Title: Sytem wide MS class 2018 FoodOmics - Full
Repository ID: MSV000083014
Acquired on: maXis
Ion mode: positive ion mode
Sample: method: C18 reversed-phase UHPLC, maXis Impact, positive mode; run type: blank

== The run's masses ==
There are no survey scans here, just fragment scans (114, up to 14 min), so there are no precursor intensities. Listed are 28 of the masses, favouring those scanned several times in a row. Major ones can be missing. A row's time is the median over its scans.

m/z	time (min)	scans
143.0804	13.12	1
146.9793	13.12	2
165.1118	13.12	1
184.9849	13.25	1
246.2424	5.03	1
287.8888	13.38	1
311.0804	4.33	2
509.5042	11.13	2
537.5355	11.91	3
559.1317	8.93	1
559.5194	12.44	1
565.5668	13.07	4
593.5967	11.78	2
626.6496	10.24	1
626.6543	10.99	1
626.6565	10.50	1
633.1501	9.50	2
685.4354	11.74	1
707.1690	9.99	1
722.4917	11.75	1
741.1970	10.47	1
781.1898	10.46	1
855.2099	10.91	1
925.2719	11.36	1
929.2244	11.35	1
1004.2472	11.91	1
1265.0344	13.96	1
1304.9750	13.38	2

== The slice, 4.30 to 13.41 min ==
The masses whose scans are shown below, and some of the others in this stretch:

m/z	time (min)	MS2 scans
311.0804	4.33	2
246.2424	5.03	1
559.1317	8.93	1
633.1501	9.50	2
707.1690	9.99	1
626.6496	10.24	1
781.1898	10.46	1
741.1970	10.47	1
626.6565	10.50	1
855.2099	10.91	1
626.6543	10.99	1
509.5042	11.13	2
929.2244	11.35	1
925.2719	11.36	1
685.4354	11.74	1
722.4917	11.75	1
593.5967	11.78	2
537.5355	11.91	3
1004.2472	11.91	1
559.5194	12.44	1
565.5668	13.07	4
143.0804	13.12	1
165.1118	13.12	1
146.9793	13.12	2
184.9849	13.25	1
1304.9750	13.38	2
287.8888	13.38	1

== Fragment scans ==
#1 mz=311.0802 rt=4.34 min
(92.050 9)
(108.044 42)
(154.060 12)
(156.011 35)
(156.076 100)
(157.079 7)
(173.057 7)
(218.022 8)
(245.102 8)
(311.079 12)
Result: [M+H]+ of C12H14N4O4S, probably Sulfadimethoxine, COc1cc(NS(=O)(=O)c2ccc(N)cc2)nc(OC)n1. Class: Benzene and substituted derivatives.
Chance of each structure for C12H14N4O4S [M+H]+:
0.79 Sulfadimethoxine, COc1cc(NS(=O)(=O)c2ccc(N)cc2)nc(OC)n1
0.09 sulphamoprine, COc1cc(OC)nc(NS(=O)(=O)c2ccc(N)cc2)n1
0.05 Sulfadoxine, COc1ncnc(NS(=O)(=O)c2ccc(N)cc2)c1OC
0.07 none of these
Annotated peaks:
92.050: C6H6N+ (piece *c1ccc(N)cc1)
108.044: C6H6NO+
156.011: C6H6NO2S+ (piece *S(=O)(=O)c1ccc(N)cc1)
156.076: C6H10N3O2+ (piece *Nc1cc(OC)nc(OC)n1)
218.022: C6H8N3O4S+ (piece *S(=O)(=O)Nc1cc(OC)nc(OC)n1)
245.102: C12H13N4O2+ (loss of H2O2S)
311.079: C12H15N4O4S+ (precursor)

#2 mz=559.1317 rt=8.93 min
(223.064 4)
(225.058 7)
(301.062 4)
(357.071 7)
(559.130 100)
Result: Reads as siloxane background ion. This scan alone may not settle the call.

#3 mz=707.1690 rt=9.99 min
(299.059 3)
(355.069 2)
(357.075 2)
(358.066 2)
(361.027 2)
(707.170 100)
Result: Reads as siloxane background ion. This scan alone may not settle the call.

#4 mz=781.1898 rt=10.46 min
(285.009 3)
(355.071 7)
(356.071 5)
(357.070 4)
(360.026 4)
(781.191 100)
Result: Reads as siloxane background ion. This scan alone may not settle the call.

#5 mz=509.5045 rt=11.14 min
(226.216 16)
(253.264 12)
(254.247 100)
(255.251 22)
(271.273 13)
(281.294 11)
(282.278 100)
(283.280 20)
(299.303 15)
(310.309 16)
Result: [M+H]+ of C32H64N2O2; a weak lead is N-[2-(tetradecanoylamino)ethyl]hexadecanamide, CCCCCCCCCCCCCCCC(=O)NCCNC(=O)CCCCCCCCCCCCC or something close to it. Class: Fatty Acyls.
Annotated peaks:
226.216: C14H28NO+
253.264: C16H33N2+
254.247: C16H32NO+
271.273: C16H35N2O+
281.294: C18H37N2+
282.278: C18H36NO+
310.309: C20H40NO+

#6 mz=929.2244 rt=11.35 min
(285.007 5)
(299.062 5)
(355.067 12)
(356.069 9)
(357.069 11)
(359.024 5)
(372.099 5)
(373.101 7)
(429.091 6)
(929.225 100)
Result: Reads as siloxane background ion.

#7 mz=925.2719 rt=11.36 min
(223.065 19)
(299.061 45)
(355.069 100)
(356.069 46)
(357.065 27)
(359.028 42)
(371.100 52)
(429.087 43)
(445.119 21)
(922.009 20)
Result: Reads as siloxane background ion.

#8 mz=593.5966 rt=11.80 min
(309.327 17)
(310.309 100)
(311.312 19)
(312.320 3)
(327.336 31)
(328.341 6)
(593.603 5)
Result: Likely CCCCCCCCCCCCCCCCCC(=O)NCCNC(=O)CCCCCCCCCCCCCCCCC or a close isomer (C38H76N2O2, [M+H]+). Class: Fatty Acyls.
Annotated peaks:
309.327: C20H41N2+
310.309: C20H40NO+
327.336: C20H43N2O+
593.603: C38H77N2O2+ (precursor)

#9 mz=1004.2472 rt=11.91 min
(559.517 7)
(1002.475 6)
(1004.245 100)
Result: Reads as siloxane background ion. This scan alone may not settle the call.

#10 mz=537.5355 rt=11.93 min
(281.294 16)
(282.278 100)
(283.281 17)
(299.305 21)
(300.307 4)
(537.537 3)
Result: [M+H]+ of C34H68N2O2; a weak lead is N-[2-(hexadecanoylamino)ethyl]hexadecanamide, CCCCCCCCCCCCCCCC(=O)NCCNC(=O)CCCCCCCCCCCCCCC or something close to it. Class: Fatty Acyls.
Annotated peaks:
281.294: C18H37N2+
282.278: C18H36NO+
299.305: C18H39N2O+
537.537: C34H69N2O2+ (precursor)

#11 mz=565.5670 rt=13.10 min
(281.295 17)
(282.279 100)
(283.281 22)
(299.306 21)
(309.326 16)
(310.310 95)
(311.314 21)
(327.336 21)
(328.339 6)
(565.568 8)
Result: [M+H]+ of C36H72N2O2; a weak lead is N-[2-(hexadecanoylamino)ethyl]octadecanamide, CCCCCCCCCCCCCCCCCC(=O)NCCNC(=O)CCCCCCCCCCCCCCC or something close to it. Class: Fatty Acyls.
Annotated peaks:
281.295: C18H37N2+
282.279: C18H36NO+
299.306: C18H39N2O+
309.326: C20H41N2+
310.310: C20H40NO+
327.336: C20H43N2O+
565.568: C36H73N2O2+ (precursor)

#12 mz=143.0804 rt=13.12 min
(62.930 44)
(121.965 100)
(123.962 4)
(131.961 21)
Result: Ion formula probably C6H11N2O2+. Some main peaks are unassigned, so the spectrum may be mixed.

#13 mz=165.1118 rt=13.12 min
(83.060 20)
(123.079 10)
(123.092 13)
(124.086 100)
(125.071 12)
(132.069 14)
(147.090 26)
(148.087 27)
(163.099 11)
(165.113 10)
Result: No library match. No formula scored well.

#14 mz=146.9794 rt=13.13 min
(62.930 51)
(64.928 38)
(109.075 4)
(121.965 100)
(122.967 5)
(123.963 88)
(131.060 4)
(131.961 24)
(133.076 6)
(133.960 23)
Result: Reads as inorganic or metal-containing ion.

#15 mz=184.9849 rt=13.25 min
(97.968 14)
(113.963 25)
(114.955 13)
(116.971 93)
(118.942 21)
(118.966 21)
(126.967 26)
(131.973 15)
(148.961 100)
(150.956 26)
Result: Reads as inorganic or metal-containing ion.

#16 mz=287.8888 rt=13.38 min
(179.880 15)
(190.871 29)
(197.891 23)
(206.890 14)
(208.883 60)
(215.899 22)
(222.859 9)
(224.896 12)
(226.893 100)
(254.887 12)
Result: Reads as inorganic or metal-containing ion.

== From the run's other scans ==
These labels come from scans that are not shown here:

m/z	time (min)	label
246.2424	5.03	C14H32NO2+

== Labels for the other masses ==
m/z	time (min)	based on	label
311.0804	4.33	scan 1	likely Sulfadimethoxine, C12H14N4O4S [M+H]+, often an added standard
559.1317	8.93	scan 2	probably a siloxane background ion
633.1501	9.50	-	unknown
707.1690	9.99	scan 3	probably a siloxane background ion
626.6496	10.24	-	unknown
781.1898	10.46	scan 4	probably a siloxane background ion
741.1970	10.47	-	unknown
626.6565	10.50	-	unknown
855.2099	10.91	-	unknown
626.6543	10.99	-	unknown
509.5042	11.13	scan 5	tentatively N-[2-(tetradecanoylamino)ethyl]hexadecanamide or an isomer, C32H64N2O2 [M+H]+, usually a lab contaminant
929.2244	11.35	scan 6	probably a siloxane background ion
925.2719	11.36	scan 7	probably a siloxane background ion
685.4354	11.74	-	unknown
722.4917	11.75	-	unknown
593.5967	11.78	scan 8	likely CCCCCCCCCCCCCCCCCC(=O)NCCNC(=O)CCCCCCCCCCCCCCCCC or an isomer, C38H76N2O2 [M+H]+, usually a lab contaminant
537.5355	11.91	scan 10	tentatively N-[2-(hexadecanoylamino)ethyl]hexadecanamide or an isomer, C34H68N2O2 [M+H]+, usually a lab contaminant
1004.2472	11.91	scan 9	probably a siloxane background ion
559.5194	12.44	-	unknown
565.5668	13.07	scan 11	tentatively N-[2-(hexadecanoylamino)ethyl]octadecanamide or an isomer, C36H72N2O2 [M+H]+, usually a lab contaminant
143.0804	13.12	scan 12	tentatively C6H11N2O2+ (the spectrum may be mixed)
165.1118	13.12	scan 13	unknown
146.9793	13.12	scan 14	probably an inorganic or metal-containing ion
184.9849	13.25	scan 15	probably an inorganic or metal-containing ion
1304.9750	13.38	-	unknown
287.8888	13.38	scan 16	probably an inorganic or metal-containing ion